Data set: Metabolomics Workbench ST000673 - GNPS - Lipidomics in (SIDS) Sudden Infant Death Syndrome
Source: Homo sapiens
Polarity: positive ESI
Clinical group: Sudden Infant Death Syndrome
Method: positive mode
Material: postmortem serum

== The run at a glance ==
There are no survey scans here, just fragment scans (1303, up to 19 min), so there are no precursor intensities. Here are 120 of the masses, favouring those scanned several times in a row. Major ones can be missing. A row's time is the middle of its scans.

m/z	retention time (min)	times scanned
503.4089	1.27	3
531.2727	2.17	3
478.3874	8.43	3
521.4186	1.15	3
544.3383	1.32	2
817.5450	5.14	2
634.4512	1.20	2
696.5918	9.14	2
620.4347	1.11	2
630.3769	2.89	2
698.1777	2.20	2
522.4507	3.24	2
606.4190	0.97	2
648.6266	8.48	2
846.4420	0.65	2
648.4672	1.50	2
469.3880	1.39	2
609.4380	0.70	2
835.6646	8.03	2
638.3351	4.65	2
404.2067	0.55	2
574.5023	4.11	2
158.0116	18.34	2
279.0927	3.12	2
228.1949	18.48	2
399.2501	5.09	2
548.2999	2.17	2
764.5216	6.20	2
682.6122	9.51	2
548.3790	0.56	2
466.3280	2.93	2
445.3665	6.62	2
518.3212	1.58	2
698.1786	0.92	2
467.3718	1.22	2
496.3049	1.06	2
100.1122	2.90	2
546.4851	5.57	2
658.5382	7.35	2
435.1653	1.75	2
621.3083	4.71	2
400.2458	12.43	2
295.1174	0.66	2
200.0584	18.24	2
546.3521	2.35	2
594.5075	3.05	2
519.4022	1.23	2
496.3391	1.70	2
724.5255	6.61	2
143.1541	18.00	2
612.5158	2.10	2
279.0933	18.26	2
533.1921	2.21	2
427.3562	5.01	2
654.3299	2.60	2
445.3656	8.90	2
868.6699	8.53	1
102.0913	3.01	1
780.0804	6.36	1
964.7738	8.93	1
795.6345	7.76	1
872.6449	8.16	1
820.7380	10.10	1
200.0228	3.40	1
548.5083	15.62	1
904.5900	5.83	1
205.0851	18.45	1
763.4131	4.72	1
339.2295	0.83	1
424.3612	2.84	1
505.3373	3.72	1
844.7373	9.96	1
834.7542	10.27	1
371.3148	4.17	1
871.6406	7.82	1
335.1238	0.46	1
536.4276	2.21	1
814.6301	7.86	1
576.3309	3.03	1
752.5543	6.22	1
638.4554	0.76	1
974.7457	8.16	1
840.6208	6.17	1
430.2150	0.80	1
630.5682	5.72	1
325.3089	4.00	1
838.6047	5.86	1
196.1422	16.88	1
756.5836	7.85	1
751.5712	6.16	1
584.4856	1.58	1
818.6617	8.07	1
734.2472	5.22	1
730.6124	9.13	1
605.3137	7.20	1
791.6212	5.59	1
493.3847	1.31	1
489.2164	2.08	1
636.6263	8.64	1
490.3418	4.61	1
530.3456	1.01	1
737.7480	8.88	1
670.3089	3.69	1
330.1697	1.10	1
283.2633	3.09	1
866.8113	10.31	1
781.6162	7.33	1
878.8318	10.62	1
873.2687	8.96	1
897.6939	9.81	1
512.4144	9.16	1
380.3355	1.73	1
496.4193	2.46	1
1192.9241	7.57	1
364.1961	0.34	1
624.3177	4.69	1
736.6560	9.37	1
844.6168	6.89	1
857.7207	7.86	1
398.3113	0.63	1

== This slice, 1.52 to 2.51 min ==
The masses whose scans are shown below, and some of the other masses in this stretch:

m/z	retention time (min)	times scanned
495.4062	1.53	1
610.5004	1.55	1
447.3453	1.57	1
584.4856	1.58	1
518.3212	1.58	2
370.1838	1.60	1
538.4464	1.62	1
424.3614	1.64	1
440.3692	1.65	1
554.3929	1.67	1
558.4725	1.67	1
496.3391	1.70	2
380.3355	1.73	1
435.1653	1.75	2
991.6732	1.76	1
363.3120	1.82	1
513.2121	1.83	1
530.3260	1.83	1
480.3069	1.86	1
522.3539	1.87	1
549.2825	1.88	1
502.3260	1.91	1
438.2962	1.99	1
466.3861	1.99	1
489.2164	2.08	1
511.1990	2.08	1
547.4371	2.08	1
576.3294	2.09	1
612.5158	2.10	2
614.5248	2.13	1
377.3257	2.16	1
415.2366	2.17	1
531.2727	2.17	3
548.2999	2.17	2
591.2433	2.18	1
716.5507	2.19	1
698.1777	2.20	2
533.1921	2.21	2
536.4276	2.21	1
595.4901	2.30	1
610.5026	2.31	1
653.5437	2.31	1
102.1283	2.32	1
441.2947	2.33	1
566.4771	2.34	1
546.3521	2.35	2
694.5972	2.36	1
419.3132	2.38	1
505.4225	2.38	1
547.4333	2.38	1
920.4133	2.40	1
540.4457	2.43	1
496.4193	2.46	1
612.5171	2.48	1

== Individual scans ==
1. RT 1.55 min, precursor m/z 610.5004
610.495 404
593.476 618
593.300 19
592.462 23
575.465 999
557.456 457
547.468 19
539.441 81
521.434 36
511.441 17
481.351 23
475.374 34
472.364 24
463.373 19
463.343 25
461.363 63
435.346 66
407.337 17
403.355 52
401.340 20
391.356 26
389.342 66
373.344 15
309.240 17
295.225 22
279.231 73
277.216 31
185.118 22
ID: C36H68NO6+; most likely C36H64O6 as [M+NH4]+. No structure assigned. Confidence 0.97.
Assigned peaks: 593.476: C36H65O6+ loss of NH3 | 575.465: C36H63O5+ loss of H2O + NH3 | 557.456: C36H61O4+ loss of 2 H2O + NH3 | 435.346: C27H47O4+ | 389.342: C26H45O2+ | 279.231: C18H31O2+

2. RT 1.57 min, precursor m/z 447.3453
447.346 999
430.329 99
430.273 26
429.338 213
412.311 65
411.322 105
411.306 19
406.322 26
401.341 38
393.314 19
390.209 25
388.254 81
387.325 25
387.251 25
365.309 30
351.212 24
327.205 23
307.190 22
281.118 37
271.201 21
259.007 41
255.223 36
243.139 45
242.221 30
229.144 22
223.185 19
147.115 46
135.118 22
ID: Ion formula C28H47O4+; adduct and structure open.

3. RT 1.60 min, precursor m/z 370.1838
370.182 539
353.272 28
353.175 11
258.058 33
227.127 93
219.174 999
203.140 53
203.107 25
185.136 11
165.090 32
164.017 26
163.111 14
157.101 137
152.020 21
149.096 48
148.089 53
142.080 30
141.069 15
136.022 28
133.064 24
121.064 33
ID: Ion formula C22H28NO2S+; adduct and structure open. Confidence 0.93. Class: Benzothiazoles.
Assigned peaks: 370.182: C22H28NO2S+ precursor | 219.174: C15H23O+ | 157.101: C12H13+ | 149.096: C10H13O+

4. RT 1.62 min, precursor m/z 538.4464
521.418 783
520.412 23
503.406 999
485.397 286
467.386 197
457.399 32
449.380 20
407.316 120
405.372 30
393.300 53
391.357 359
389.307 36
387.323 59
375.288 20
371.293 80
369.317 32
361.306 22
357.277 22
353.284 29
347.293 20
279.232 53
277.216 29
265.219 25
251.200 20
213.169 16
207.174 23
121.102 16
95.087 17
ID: C32H60NO5+; most likely C32H56O5 as [M+NH4]+. No structure assigned. Confidence 0.96.
Assigned peaks: 521.418: C32H57O5+ loss of NH3 | 485.397: C32H53O3+ loss of 2 H2O + NH3 | 407.316: C25H43O4+ | 393.300: C24H41O4+ | 391.357: C26H47O2+ | 279.232: C18H31O2+

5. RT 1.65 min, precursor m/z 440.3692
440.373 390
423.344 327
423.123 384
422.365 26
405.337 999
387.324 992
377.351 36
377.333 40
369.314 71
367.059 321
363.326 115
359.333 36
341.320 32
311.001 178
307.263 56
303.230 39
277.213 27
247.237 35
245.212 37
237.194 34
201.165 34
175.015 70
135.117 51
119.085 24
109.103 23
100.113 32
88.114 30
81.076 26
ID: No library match. Formula: undetermined. Precursor loses NH3 to 423.344. Low-mass fragments fit 135.117 C10H15+.

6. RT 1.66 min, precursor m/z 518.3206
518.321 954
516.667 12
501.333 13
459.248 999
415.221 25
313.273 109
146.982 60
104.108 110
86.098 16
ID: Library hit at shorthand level: LPC 16:0 | C24H50NO7P | [M+Na]+. The spectrum gives chain length, not branching or attachment site.
Assigned peaks: 518.321: C24H50NNaO7P+ precursor | 459.248: C21H41NaO7P+ loss of C3H9N | 313.273: C19H37O3+ | 146.982: C2H5NaO4P+

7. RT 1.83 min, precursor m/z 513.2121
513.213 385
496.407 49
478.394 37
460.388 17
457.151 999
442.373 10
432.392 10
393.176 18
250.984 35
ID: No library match. Formula candidates: C28H33O9+ 0.35. Precursor loses C4H8 to 457.151.

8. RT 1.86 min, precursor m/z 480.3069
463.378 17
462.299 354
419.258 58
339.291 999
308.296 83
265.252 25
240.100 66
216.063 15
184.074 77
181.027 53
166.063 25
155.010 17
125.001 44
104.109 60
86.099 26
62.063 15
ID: Ion formula C23H47NO7P+; adduct and structure open. Confidence 1.00.
Assigned peaks: 462.299: C23H45NO6P+ loss of H2O | 419.258: C21H40O6P+ loss of C2H7NO | 339.291: C21H39O3+ | 308.296: C20H38NO+ | 240.100: C8H19NO5P+ | 184.074: C5H15NO4P+ | 181.027: C5H10O5P+ | 125.001: C2H6O4P+

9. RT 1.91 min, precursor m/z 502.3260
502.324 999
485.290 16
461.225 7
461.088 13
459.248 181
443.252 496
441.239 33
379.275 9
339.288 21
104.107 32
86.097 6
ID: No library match. Formula: undetermined. Precursor loses C3H9N to 443.252. Low-mass fragments fit 104.107 C5H14NO+.

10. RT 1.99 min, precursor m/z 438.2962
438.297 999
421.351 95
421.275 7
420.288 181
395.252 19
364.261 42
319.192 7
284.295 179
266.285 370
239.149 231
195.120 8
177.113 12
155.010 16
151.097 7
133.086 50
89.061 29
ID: Tentative composition C21H45NO6P+. Confidence 0.53.
Assigned peaks: 438.297: C21H45NO6P+ precursor | 420.288: C21H43NO5P+ loss of H2O | 364.261: C18H39NO4P+ loss of C3H6O2 | 284.295: C18H38NO+ | 266.285: C18H36N+ | 155.010: C3H8O5P+

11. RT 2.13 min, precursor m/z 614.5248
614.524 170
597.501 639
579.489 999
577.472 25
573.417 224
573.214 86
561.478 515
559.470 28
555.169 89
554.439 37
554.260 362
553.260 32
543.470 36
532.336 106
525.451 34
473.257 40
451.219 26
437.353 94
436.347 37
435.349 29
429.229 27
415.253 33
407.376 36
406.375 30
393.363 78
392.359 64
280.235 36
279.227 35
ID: Tentative composition C36H70NO6+. The selected precursor is its M+2 isotope peak. Confidence 0.82.

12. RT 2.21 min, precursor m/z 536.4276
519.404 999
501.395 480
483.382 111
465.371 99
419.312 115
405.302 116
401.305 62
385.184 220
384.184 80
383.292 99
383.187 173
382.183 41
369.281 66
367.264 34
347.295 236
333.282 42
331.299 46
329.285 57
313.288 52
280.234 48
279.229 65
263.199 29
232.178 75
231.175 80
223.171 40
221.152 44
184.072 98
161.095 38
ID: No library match. Formula candidates: C32H58NO5+ 0.52. Top candidate: [M+NH4]+ of C32H54O5. If C32H58NO5+: assigned ions: 519.404 C32H55O5+, 501.395 C32H53O4+, 483.382 C32H51O3+, 465.371 C32H49O2+, 405.302 C25H41O4+, 347.295 C23H39O2+, 331.299 C23H39O+, 329.285 C23H37O+, 313.288 C23H37+, 231.175 C16H23O+, 223.171 C14H23O2+. Precursor loses NH3 to 519.404.

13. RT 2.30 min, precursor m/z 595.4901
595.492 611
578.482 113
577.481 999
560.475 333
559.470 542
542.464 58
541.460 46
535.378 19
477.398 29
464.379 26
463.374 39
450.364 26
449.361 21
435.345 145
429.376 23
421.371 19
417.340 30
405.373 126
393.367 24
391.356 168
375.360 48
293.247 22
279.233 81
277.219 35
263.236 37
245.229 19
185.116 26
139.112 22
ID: C36H67O6+; most likely C36H66O6 as [M+H]+. No structure assigned. Confidence 0.87.
Assigned peaks: 595.492: C36H67O6+ precursor | 577.481: C36H65O5+ loss of H2O | 559.470: C36H63O4+ loss of 2 H2O | 541.460: C36H61O3+ loss of 3 H2O | 435.345: C27H47O4+ | 405.373: C27H49O2+ | 391.356: C26H47O2+ | 279.233: C18H31O2+

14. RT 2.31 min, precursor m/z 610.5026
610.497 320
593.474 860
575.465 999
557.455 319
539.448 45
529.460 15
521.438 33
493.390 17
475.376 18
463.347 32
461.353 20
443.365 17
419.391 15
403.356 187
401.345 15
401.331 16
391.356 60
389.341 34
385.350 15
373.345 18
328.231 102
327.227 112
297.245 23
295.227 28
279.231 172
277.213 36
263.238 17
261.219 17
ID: C36H68NO6+; most likely C36H64O6 as [M+NH4]+. No structure assigned. Confidence 0.98.
Assigned peaks: 575.465: C36H63O5+ loss of H2O + NH3 | 557.455: C36H61O4+ loss of 2 H2O + NH3 | 539.448: C36H59O3+ | 403.356: C27H47O2+ | 391.356: C26H47O2+ | 279.231: C18H31O2+

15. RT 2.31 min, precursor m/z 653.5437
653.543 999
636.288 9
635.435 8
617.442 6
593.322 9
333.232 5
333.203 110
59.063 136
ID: Tentative composition C38H73N2O6+. This ion alone may not settle the call.

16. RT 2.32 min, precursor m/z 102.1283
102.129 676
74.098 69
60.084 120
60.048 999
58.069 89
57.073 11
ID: Tentative composition C6H16N+.

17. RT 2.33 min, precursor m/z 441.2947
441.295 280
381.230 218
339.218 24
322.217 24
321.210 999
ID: Tentative composition C26H42NaO4+. This ion alone may not settle the call. Some main peaks are unassigned, so the spectrum may be mixed.

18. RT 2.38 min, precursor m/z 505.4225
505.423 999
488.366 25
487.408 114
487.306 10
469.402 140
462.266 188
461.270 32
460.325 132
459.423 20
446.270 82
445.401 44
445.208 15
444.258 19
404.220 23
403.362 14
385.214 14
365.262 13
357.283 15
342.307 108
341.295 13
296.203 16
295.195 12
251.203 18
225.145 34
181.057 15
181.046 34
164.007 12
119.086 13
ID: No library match. Formula: undetermined. Precursor loses 2 H2O to 469.402. Low-mass fragments fit 119.086 C9H11+.

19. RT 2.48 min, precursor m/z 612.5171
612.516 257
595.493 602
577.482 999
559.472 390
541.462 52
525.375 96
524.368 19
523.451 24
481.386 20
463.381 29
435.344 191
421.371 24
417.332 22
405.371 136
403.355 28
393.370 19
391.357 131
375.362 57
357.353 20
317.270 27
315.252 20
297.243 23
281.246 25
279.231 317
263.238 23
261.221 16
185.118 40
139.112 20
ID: C36H70NO6+; most likely C36H66O6 as [M+NH4]+. No structure assigned. Confidence 0.86.
Assigned peaks: 612.516: C36H70NO6+ precursor | 595.493: C36H67O6+ loss of NH3 | 577.482: C36H65O5+ loss of H2O + NH3 | 559.472: C36H63O4+ loss of 2 H2O + NH3 | 541.462: C36H61O3+ | 405.371: C27H49O2+ | 391.357: C26H47O2+ | 375.362: C26H47O+ | 279.231: C18H31O2+

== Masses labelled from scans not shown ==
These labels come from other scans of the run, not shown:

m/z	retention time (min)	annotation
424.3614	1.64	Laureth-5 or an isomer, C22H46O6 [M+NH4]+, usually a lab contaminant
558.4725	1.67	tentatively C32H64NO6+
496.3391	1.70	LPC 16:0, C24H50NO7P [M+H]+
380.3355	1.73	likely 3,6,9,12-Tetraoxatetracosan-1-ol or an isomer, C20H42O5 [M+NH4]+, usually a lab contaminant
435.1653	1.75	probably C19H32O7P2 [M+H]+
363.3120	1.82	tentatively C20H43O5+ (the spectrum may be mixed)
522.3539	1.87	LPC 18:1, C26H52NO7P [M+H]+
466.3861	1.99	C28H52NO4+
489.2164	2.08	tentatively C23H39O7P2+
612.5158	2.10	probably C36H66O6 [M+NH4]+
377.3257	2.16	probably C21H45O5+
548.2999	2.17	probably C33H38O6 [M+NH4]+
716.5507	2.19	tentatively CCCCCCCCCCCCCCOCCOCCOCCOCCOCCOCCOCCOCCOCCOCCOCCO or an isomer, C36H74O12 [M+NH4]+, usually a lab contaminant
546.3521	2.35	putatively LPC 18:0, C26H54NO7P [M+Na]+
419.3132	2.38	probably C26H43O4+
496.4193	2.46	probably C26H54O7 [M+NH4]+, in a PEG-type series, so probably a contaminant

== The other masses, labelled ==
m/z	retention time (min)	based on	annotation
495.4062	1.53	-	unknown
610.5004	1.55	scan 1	probably C36H64O6 [M+NH4]+
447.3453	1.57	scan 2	probably C28H47O4+
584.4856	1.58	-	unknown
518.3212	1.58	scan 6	putatively LPC 16:0, C24H50NO7P [M+Na]+
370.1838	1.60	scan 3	C22H28NO2S+
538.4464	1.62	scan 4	probably C32H56O5 [M+NH4]+
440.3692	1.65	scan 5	unknown
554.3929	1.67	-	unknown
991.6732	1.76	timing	probably [2M+H]+ of the molecule that gives 496.3391 (LPC 16:0)
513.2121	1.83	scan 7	unknown
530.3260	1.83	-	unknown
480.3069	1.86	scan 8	C23H47NO7P+
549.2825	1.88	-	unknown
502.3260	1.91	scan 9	unknown
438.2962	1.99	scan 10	tentatively C21H45NO6P+
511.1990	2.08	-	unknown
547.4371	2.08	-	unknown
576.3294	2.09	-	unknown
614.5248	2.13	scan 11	perhaps an isotope peak of C36H70NO6+
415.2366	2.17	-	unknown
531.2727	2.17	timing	probably [M+H]+ of the molecule that gives 548.2999 (C33H38O6)
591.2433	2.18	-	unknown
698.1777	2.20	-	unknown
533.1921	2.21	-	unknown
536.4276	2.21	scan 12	unknown
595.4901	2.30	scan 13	probably C36H66O6 [M+H]+
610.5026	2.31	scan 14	probably C36H64O6 [M+NH4]+
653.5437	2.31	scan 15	tentatively C38H73N2O6+
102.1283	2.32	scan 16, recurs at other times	tentatively C6H16N+ (perhaps background, or a peak's tail)
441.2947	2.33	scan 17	tentatively C26H42NaO4+ (the spectrum may be mixed)
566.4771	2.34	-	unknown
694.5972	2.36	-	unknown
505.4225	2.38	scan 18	unknown
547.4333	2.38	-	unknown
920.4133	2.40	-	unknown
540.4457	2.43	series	likely an ethoxylated polymer, in a series 44.026 Da apart in neutral mass
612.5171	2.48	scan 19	probably C36H66O6 [M+NH4]+

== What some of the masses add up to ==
- At 1.70 min, 2 masses probably come from one molecule, LPC 16:0 (C24H50NO7P): 496.3391 [M+H]+ and 991.6732 [2M+H]+.
- At 2.17 min, 2 masses probably come from one molecule, C33H38O6: 548.2999 [M+NH4]+ and 531.2727 [M+H]+.